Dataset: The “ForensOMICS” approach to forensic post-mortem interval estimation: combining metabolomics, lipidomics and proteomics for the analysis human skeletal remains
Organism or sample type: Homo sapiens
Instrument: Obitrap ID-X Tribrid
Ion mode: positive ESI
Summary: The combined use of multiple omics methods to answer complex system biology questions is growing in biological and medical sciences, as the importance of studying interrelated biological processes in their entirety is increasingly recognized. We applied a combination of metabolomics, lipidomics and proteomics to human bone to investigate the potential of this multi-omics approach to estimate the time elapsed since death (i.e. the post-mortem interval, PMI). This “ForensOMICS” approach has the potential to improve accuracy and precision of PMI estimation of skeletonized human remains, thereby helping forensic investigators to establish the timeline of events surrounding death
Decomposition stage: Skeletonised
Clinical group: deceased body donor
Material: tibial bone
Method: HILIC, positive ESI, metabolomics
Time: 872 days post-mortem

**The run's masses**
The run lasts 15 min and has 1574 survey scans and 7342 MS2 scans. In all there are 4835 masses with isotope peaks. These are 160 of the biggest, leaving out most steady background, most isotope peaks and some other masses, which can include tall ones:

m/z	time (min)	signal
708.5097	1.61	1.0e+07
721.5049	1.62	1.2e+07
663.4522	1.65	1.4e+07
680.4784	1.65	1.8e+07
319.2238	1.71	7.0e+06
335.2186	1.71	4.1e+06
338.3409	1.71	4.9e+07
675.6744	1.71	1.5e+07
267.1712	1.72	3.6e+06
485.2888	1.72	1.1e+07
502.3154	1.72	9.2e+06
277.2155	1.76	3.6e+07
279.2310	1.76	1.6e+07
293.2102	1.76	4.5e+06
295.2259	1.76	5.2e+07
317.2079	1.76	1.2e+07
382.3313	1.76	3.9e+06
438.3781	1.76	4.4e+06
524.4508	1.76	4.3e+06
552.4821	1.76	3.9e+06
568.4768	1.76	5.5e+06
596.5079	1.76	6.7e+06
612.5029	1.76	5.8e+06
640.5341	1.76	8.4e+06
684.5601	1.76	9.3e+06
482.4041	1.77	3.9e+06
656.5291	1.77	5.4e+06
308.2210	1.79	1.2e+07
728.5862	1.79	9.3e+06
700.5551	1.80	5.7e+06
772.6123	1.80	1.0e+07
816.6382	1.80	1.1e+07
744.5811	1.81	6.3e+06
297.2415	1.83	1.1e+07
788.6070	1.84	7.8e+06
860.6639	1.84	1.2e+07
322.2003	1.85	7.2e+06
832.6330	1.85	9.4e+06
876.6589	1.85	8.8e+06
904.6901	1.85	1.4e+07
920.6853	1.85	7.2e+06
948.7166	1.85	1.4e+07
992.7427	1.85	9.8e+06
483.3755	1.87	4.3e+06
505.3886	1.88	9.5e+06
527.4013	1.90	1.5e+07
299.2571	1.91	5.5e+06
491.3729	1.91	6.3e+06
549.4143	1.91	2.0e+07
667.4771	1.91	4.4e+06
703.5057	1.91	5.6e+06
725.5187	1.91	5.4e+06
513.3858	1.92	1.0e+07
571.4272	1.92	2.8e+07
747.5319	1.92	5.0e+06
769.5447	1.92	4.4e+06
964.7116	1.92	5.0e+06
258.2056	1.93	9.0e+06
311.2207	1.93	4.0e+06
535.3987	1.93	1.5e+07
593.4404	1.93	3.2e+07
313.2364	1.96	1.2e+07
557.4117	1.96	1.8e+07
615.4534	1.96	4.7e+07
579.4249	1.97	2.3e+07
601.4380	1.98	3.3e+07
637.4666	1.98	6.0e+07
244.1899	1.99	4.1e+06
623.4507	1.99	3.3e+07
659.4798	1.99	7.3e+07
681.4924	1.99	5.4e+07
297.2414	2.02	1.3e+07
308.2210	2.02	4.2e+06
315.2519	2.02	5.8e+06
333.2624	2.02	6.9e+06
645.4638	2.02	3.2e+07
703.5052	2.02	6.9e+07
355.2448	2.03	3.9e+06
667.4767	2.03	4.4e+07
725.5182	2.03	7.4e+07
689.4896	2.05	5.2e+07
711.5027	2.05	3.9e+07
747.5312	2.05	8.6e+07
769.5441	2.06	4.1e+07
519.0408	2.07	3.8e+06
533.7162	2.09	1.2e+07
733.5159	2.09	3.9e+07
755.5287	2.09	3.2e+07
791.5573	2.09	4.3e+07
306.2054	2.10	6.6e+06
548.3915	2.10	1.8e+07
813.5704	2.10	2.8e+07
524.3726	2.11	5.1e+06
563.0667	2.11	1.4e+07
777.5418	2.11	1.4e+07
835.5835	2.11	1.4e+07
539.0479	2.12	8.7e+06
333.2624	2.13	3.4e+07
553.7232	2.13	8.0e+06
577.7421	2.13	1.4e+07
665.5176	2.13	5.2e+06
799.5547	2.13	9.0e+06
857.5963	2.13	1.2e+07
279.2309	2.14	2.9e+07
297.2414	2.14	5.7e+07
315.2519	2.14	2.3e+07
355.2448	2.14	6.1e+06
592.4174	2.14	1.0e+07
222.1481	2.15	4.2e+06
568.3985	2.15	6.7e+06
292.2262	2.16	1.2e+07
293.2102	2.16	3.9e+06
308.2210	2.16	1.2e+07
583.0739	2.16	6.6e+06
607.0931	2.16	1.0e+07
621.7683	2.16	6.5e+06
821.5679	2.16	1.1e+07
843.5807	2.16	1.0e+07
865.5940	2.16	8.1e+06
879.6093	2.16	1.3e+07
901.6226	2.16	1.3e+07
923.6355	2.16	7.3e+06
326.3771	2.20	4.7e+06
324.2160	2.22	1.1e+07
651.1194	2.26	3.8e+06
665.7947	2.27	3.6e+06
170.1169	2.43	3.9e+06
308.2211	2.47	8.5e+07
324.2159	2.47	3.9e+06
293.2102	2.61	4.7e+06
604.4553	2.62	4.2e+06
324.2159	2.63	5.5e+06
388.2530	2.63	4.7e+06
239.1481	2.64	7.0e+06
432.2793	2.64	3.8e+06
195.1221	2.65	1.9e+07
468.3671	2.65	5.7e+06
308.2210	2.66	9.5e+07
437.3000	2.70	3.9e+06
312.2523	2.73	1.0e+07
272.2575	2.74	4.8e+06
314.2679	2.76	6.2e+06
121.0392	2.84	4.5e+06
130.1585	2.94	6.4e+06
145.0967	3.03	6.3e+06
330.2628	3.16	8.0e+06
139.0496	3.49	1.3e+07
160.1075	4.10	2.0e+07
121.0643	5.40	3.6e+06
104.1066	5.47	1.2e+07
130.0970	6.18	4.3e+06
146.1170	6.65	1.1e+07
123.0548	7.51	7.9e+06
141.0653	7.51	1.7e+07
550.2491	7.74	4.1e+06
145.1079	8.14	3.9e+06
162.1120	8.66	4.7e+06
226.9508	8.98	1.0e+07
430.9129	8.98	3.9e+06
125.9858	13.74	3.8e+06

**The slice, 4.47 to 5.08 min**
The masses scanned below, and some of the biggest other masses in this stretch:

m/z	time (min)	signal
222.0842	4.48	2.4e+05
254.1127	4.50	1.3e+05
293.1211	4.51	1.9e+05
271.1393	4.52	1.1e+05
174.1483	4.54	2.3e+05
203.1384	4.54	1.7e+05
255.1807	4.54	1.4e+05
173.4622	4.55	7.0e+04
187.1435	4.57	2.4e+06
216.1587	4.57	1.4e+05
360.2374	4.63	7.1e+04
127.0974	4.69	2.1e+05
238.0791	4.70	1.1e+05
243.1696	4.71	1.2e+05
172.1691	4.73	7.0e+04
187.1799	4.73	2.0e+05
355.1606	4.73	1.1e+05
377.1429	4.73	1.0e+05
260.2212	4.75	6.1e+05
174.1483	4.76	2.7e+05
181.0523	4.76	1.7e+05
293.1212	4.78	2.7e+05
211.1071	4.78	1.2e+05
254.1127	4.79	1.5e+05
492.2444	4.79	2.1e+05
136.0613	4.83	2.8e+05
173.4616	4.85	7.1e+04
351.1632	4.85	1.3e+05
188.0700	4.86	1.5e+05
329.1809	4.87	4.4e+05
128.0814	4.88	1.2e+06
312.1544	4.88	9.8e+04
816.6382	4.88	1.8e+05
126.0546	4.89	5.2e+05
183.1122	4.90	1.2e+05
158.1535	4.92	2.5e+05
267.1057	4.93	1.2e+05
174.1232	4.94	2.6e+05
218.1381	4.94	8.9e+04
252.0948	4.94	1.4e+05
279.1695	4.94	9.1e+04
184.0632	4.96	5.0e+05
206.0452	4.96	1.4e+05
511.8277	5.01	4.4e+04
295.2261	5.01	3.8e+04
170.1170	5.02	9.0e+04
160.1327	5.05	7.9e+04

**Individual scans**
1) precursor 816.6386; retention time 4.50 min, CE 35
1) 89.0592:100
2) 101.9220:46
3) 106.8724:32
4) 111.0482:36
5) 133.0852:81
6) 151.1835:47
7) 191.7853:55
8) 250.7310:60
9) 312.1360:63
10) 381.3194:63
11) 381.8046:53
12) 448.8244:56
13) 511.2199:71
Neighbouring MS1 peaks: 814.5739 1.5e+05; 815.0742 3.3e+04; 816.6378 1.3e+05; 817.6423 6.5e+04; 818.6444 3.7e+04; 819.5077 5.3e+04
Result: Ion formula probably C42H90NO13+. Some main peaks are unassigned, so the spectrum may be mixed.

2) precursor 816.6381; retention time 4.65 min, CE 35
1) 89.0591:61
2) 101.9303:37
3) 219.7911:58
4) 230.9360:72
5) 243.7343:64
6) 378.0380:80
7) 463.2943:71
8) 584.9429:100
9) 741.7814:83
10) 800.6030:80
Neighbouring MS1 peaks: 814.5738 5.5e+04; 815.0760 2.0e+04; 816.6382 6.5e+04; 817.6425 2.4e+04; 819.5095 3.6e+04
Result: Ion formula probably C42H90NO13+. This scan alone may not settle the call. Some main peaks are unassigned, so the spectrum may be mixed.

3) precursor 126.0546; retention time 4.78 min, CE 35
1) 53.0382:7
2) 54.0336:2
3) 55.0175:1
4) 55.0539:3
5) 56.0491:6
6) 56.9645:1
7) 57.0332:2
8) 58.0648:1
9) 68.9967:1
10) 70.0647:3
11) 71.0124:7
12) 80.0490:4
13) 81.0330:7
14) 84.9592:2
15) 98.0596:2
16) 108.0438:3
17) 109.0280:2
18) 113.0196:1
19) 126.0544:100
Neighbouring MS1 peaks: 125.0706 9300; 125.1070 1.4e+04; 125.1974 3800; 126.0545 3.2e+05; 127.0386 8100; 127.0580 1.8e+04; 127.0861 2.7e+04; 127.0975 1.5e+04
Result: C6H8NO2+; most likely C6H7NO2 as [M+H]+. No structure assigned. (p = 0.99).
Chance of each structure for C6H7NO2 [M+H]+:
- 2-methyl-4H-1,4-oxazepin-5-one, CC1=CNC(=O)C=CO1 (0.06)
- Cc1occc(=O)c1N (in silico) (0.04)
- Cc1c(N)occc1=O (in silico) (0.03)
- something else (0.87)
Peaks:
- 53.0382 = C4H5+ (loss of C2H3NO2)
- 54.0336 = C3H4N+ (loss of C3H4O2)
- 55.0175 = C3H3O+ (loss of C3H5NO)
- 55.0539 = C4H7+ (loss of C2HNO2)
- 56.0491 = C3H6N+ (loss of C3H2O2)
- 57.0332 = C3H5O+ (loss of C3H3NO)
- 68.9967 = C3HO2+ (loss of C3H7N)
- 70.0647 = C4H8N+ (loss of C2O2)
- 71.0124 = C3H3O2+ (loss of C3H5N)
- 80.0490 = C5H6N+ (loss of CH2O2)
- 81.0330 = C5H5O+ (loss of CH3NO)
- 98.0596 = C5H8NO+ (loss of CO)
- 108.0438 = C6H6NO+ (loss of H2O)
- 109.0280 = C6H5O2+ (loss of NH3)
- 126.0544 = C6H8NO2+ (precursor)

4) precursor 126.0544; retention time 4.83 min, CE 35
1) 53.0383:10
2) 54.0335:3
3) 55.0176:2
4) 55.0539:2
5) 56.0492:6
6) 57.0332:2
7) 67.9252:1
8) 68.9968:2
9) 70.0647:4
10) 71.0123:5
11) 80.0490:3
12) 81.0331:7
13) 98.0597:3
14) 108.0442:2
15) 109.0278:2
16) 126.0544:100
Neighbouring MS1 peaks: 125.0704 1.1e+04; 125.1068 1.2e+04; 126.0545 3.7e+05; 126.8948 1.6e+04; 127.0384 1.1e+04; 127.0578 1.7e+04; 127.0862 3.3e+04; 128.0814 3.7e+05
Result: C6H8NO2+; most likely C6H7NO2 as [M+H]+. No structure assigned. (p = 0.99).
Chance of each structure for C6H7NO2 [M+H]+:
- 2-methyl-4H-1,4-oxazepin-5-one, CC1=CNC(=O)C=CO1 (0.06)
- Cc1occc(=O)c1N (in silico) (0.04)
- Cc1c(N)occc1=O (in silico) (0.03)
- something else (0.87)
Peaks:
- 53.0383 = C4H5+ (loss of C2H3NO2)
- 54.0335 = C3H4N+ (loss of C3H4O2)
- 55.0176 = C3H3O+ (loss of C3H5NO)
- 55.0539 = C4H7+ (loss of C2HNO2)
- 56.0492 = C3H6N+ (loss of C3H2O2)
- 57.0332 = C3H5O+ (loss of C3H3NO)
- 68.9968 = C3HO2+ (loss of C3H7N)
- 70.0647 = C4H8N+ (loss of C2O2)
- 71.0123 = C3H3O2+ (loss of C3H5N)
- 80.0490 = C5H6N+ (loss of CH2O2)
- 81.0331 = C5H5O+ (loss of CH3NO)
- 98.0597 = C5H8NO+ (loss of CO)
- 108.0442 = C6H6NO+ (loss of H2O)
- 109.0278 = C6H5O2+ (loss of NH3)
- 126.0544 = C6H8NO2+ (precursor)

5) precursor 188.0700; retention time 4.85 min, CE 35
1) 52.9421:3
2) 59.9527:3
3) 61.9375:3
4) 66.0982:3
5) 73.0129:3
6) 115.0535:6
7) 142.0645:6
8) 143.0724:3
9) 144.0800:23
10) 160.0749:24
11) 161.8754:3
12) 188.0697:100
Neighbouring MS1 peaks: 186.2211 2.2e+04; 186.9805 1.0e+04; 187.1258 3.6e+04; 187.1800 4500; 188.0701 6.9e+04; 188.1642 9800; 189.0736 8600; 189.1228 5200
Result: The ion is C11H10NO2+. (p = 1.00). Class: Quinolines and derivatives.
Peaks:
- 115.0535 = C9H7+ (loss of C2H3NO2)
- 142.0645 = C10H8N+ (loss of CH2O2)
- 143.0724 = C10H9N+•
- 144.0800 = C10H10N+ (loss of CO2)
- 160.0749 = C10H10NO+ (loss of CO)
- 188.0697 = C11H10NO2+ (precursor)

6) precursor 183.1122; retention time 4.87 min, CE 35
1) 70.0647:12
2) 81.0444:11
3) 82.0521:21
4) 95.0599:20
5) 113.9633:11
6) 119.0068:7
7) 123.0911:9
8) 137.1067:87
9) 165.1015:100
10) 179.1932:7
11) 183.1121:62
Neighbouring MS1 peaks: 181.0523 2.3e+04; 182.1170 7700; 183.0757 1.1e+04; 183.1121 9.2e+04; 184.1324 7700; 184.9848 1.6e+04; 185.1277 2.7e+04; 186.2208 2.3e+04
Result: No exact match. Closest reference: 3-(1H-imidazol-4-yl)-2-methylpropanoic acid, CC(Cc1cnc[nH]1)C(=O)O ([M+H]+ 155.0815), shifted by +28.0313 (+C2H4). (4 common, 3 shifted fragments) Formula C9H14N2O2, [M+H]+. The formula is firmer than the structure.
Peaks:
- 70.0647 = C4H8N+
- 81.0444 = C4H5N2+
- 95.0599 = C5H7N2+ (loss of C4H8O2)
- 123.0911 = C7H11N2+ (loss of C2H4O2)
- 137.1067 = C8H13N2+ (loss of CH2O2)
- 165.1015 = C9H13N2O+ (loss of H2O)
- 183.1121 = C9H15N2O2+ (precursor)

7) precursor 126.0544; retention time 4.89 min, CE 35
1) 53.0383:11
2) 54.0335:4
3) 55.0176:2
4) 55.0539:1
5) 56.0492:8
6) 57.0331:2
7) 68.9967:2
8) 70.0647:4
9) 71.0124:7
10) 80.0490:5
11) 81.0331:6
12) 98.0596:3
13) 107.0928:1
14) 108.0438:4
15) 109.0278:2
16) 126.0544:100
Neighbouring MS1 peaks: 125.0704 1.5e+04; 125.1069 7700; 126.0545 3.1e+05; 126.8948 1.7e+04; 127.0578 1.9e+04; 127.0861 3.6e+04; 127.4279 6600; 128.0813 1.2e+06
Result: C6H8NO2+; most likely C6H7NO2 as [M+H]+. No structure assigned. (p = 0.99).
Chance of each structure for C6H7NO2 [M+H]+:
- 2-methyl-4H-1,4-oxazepin-5-one, CC1=CNC(=O)C=CO1 (0.06)
- Cc1occc(=O)c1N (in silico) (0.04)
- Cc1c(N)occc1=O (in silico) (0.03)
- something else (0.87)
Peaks:
- 53.0383 = C4H5+ (loss of C2H3NO2)
- 54.0335 = C3H4N+ (loss of C3H4O2)
- 55.0176 = C3H3O+ (loss of C3H5NO)
- 55.0539 = C4H7+ (loss of C2HNO2)
- 56.0492 = C3H6N+ (loss of C3H2O2)
- 57.0331 = C3H5O+ (loss of C3H3NO)
- 68.9967 = C3HO2+ (loss of C3H7N)
- 70.0647 = C4H8N+ (loss of C2O2)
- 71.0124 = C3H3O2+ (loss of C3H5N)
- 80.0490 = C5H6N+ (loss of CH2O2)
- 81.0331 = C5H5O+ (loss of CH3NO)
- 98.0596 = C5H8NO+ (loss of CO)
- 108.0438 = C6H6NO+ (loss of H2O)
- 109.0278 = C6H5O2+ (loss of NH3)
- 126.0544 = C6H8NO2+ (precursor)

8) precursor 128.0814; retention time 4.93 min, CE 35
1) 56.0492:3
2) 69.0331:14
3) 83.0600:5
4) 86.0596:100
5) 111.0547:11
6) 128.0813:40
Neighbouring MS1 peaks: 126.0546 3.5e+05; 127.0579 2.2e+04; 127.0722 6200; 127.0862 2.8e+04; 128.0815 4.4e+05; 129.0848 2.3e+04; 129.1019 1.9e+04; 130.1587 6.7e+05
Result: The ion is C5H10N3O+. (p = 1.00).
Chance of each structure:
- 4-guanidinobutanoic acid, NC(N)=NCCCC(=O)O as [M+H-H2O]+ (0.07)
- NC1=NCCCC(=O)N1 as [M+H]+ (in silico) (0.04)
- something else (0.89)
Peaks:
- 69.0331 = C4H5O+ (loss of CH5N3)
- 83.0600 = C4H7N2+ (loss of CH3NO)
- 86.0596 = C4H8NO+ (loss of CH2N2)
- 111.0547 = C5H7N2O+ (loss of NH3)
- 128.0813 = C5H10N3O+ (precursor)

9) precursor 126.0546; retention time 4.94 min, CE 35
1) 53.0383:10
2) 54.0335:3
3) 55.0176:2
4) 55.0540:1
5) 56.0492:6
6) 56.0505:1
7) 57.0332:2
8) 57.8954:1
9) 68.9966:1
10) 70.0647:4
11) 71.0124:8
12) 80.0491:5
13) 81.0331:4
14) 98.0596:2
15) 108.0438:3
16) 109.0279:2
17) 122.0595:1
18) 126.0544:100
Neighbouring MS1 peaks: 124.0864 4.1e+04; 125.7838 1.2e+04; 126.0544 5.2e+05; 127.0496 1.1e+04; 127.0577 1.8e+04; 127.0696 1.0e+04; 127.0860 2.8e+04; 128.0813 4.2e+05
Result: The ion is C6H8NO2+. (p = 1.00).
Peaks:
- 53.0383 = C4H5+ (loss of C2H3NO2)
- 54.0335 = C3H4N+ (loss of C3H4O2)
- 55.0176 = C3H3O+ (loss of C3H5NO)
- 55.0540 = C4H7+ (loss of C2HNO2)
- 56.0492 = C3H6N+ (loss of C3H2O2)
- 57.0332 = C3H5O+ (loss of C3H3NO)
- 68.9966 = C3HO2+ (loss of C3H7N)
- 70.0647 = C4H8N+ (loss of C2O2)
- 71.0124 = C3H3O2+ (loss of C3H5N)
- 80.0491 = C5H6N+ (loss of CH2O2)
- 81.0331 = C5H5O+ (loss of CH3NO)
- 98.0596 = C5H8NO+ (loss of CO)
- 108.0438 = C6H6NO+ (loss of H2O)
- 109.0279 = C6H5O2+ (loss of NH3)
- 126.0544 = C6H8NO2+ (precursor)

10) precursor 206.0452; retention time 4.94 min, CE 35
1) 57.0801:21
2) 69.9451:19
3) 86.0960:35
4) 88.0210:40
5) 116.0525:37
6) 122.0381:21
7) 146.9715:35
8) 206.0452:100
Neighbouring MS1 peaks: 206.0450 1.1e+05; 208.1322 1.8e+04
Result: Likely choline sulfate, C[N+](C)(C)CCOS(=O)(=O)[O-] (C5H13NO4S, [M+Na]+). (p = 0.76).
Chance of each structure for C5H13NO4S [M+Na]+:
- choline sulfate, C[N+](C)(C)CCOS(=O)(=O)[O-] (0.76)
- something else (0.24)
Peaks:
- 86.0960 = C5H12N+
- 88.0210 = C3H6NS+
- 146.9715 = C2H4NaO4S+ (loss of C3H9N)
- 206.0452 = C5H13NNaO4S+ (precursor)

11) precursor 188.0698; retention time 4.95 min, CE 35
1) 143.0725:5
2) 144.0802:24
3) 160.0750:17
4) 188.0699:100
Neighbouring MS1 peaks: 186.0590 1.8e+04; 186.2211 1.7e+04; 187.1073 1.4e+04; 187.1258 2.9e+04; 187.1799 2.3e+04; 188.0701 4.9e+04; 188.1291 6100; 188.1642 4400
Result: The ion is C11H10NO2+. (p = 1.00). Class: Quinolines and derivatives.
Peaks:
- 143.0725 = C10H9N+•
- 144.0802 = C10H10N+ (loss of CO2)
- 160.0750 = C10H10NO+ (loss of CO)
- 188.0699 = C11H10NO2+ (precursor)

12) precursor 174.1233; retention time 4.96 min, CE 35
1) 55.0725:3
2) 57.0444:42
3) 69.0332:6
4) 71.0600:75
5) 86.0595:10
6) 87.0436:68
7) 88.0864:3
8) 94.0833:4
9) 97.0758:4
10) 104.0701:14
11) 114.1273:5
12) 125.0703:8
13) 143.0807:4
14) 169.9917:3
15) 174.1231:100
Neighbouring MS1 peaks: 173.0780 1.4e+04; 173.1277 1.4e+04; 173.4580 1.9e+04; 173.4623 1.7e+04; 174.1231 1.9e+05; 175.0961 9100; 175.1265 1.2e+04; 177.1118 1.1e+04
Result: C7H16N3O2+; most likely C7H15N3O2 as [M+H]+. No structure assigned. (p = 0.98). Class: Carboxylic acids and derivatives.
Chance of each structure for C7H15N3O2 [M+H]+:
- CN=C(NC)NCCCC(=O)O (in silico) (0.21)
- something else (0.79)
Peaks:
- 57.0444 = C2H5N2+
- 69.0332 = C4H5O+
- 71.0600 = C3H7N2+
- 86.0595 = C4H8NO+ (loss of C3H8N2O)
- 87.0436 = C4H7O2+ (loss of C3H9N3)
- 88.0864 = C3H10N3+ (loss of C4H6O2)
- 97.0758 = C5H9N2+ (loss of C2H7NO2)
- 104.0701 = C4H10NO2+ (loss of C3H6N2)
- 125.0703 = C6H9N2O+
- 143.0807 = C6H11N2O2+ (loss of CH5N)
- 174.1231 = C7H16N3O2+ (precursor)

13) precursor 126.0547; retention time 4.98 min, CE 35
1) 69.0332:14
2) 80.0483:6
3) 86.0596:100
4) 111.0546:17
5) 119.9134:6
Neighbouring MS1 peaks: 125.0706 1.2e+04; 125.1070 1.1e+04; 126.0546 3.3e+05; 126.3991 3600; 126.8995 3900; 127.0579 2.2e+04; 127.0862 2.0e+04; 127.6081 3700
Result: The ion is C6H8NO2+. (p = 0.99).
Chance of each structure for C6H7NO2 [M+H]+:
- 1-(2-oxoethenyl)pyrrolidin-2-one, O=C=CN1CCCC1=O (0.11)
- something else (0.89)
Peaks:
- 69.0332 = C4H5O+ (loss of C2H3NO)
- 80.0483 = C5H6N+ (loss of CH2O2)

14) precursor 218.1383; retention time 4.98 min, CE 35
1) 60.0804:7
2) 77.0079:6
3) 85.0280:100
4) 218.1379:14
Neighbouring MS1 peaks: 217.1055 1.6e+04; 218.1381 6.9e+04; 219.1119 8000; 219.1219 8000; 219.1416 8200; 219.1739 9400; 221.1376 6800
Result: The ion is C10H20NO4+. (p = 1.00).
Peaks:
- 60.0804 = C3H10N+
- 85.0280 = C4H5O2+
- 218.1379 = C10H20NO4+ (precursor)

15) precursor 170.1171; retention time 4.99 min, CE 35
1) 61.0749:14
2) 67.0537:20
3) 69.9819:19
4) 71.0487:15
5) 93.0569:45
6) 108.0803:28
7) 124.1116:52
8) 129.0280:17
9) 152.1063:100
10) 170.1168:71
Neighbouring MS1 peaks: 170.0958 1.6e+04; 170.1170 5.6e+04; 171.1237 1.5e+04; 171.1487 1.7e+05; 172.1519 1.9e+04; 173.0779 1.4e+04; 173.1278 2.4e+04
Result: The ion is C9H16NO2+. (p = 1.00).
Peaks:
- 67.0537 = C5H7+
- 71.0487 = C4H7O+ (loss of C5H9NO)
- 93.0569 = C6H7N+•
- 108.0803 = C7H10N+ (loss of C2H6O2)
- 124.1116 = C8H14N+ (loss of CH2O2)
- 152.1063 = C9H14NO+ (loss of H2O)
- 170.1168 = C9H16NO2+ (precursor)

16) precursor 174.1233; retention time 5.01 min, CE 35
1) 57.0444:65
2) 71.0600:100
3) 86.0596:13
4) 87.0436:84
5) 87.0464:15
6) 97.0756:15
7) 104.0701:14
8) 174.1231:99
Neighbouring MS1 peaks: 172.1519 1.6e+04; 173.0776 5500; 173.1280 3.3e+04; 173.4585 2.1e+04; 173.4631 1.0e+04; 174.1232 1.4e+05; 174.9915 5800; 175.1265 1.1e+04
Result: C7H16N3O2+; most likely C7H15N3O2 as [M+H]+. No structure assigned. (p = 0.96). Class: Carboxylic acids and derivatives.
Chance of each structure for C7H15N3O2 [M+H]+:
- CN=C(NC)NCCCC(=O)O (in silico) (0.21)
- something else (0.79)
Peaks:
- 57.0444 = C2H5N2+
- 71.0600 = C3H7N2+
- 86.0596 = C4H8NO+ (loss of C3H8N2O)
- 87.0436 = C4H7O2+ (loss of C3H9N3)
- 97.0756 = C5H9N2+ (loss of C2H7NO2)
- 104.0701 = C4H10NO2+ (loss of C3H6N2)
- 174.1231 = C7H16N3O2+ (precursor)

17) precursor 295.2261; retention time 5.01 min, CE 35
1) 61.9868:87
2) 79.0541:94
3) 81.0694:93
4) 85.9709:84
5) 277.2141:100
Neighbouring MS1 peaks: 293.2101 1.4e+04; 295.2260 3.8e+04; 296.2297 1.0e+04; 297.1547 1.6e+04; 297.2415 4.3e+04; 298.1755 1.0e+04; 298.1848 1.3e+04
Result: The ion is C18H31O3+. (p = 1.00).
Peaks:
- 79.0541 = C6H7+
- 81.0694 = C6H9+
- 277.2141 = C18H29O2+ (loss of H2O)

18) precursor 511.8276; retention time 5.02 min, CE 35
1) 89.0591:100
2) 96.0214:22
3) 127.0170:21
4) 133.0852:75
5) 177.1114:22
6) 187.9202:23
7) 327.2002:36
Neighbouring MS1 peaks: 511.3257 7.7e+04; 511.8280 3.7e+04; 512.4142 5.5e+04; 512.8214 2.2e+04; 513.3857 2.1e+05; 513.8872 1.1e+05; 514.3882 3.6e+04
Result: Not annotated. The spectrum may be mixed.

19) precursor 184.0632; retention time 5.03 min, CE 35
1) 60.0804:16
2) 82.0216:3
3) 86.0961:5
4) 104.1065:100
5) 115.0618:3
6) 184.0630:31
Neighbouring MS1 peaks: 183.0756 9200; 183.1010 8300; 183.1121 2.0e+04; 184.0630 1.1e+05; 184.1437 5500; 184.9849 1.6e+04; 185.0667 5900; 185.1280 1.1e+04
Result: Comes out with scan 10, and together they fit one molecule, C5H13NO4S, as [M+Na]+ there and [M+H]+ here. The ion is then C5H14NO4S+.
Peaks:
- 60.0804 = C3H10N+
- 86.0961 = C5H12N+ (loss of H2O4S)
- 104.1065 = C5H14NO+ (loss of SO3)
- 184.0630 = C5H14NO4S+ (precursor)

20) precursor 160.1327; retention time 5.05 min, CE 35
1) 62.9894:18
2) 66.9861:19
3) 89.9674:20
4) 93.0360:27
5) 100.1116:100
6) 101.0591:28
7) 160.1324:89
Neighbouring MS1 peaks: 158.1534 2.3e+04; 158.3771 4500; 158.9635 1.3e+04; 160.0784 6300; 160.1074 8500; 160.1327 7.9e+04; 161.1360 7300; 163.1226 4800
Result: The ion is C8H18NO2+. (p = 0.98).
Peaks:
- 100.1116 = C6H14N+ (loss of C2H4O2)
- 101.0591 = C5H9O2+ (loss of C3H9N)
- 160.1324 = C8H18NO2+ (precursor)

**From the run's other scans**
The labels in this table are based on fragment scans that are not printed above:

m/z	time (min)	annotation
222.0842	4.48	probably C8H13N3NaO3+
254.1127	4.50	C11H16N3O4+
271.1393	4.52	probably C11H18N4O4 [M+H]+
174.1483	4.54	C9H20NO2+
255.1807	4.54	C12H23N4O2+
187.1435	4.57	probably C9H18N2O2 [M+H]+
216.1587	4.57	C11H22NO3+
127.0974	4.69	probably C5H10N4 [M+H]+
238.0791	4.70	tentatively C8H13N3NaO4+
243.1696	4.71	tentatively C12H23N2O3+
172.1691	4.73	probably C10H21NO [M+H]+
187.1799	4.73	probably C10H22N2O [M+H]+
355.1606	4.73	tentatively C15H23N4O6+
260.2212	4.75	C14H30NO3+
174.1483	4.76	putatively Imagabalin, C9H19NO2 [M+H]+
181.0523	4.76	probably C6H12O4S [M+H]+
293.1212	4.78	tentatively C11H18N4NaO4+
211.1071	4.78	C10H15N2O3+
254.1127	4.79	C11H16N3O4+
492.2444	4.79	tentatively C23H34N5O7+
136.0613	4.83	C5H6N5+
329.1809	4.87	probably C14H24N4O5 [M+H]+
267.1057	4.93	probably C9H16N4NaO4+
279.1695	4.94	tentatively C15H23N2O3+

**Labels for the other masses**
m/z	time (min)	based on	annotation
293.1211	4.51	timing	probably [M+Na]+ of the molecule that gives 271.1393 (C11H18N4O4)
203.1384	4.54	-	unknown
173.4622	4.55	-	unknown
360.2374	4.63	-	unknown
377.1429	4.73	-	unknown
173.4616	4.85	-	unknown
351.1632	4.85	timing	probably [M+Na]+ of the molecule that gives 329.1809 (C14H24N4O5)
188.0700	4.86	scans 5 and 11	C11H10NO2+
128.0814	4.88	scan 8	C5H10N3O+
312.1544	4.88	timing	probably [M+H-NH3]+ of the molecule that gives 329.1809 (C14H24N4O5)
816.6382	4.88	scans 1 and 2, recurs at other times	tentatively C42H90NO13+ (the spectrum may be mixed) (perhaps background, or a peak's tail)
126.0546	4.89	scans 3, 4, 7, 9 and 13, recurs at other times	probably C6H7NO2 [M+H]+ (perhaps background, or a peak's tail)
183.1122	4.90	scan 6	probably C9H14N2O2 [M+H]+
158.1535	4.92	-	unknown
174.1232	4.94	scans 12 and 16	probably C7H15N3O2 [M+H]+
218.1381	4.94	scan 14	C10H20NO4+
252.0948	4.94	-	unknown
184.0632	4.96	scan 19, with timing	probably [M+H]+ of the molecule that gives 206.0452 (likely choline sulfate)
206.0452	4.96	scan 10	likely choline sulfate, C5H13NO4S [M+Na]+
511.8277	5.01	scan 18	unknown
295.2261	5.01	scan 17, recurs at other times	C18H31O3+ (perhaps background, or a peak's tail)
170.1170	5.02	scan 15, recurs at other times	C9H16NO2+ (perhaps background, or a peak's tail)
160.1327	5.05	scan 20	C8H18NO2+

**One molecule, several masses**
- At 4.52 min, 2 masses probably come from one molecule, C11H18N4O4: 271.1393 [M+H]+ and 293.1211 [M+Na]+.
- At 4.87 min, 3 masses probably come from one molecule, C14H24N4O5: 329.1809 [M+H]+, 351.1632 [M+Na]+ and 312.1544 [M+H-NH3]+.
- At 4.96 min, 2 masses probably come from one molecule, likely choline sulfate (C5H13NO4S): 206.0452 [M+Na]+ and 184.0632 [M+H]+.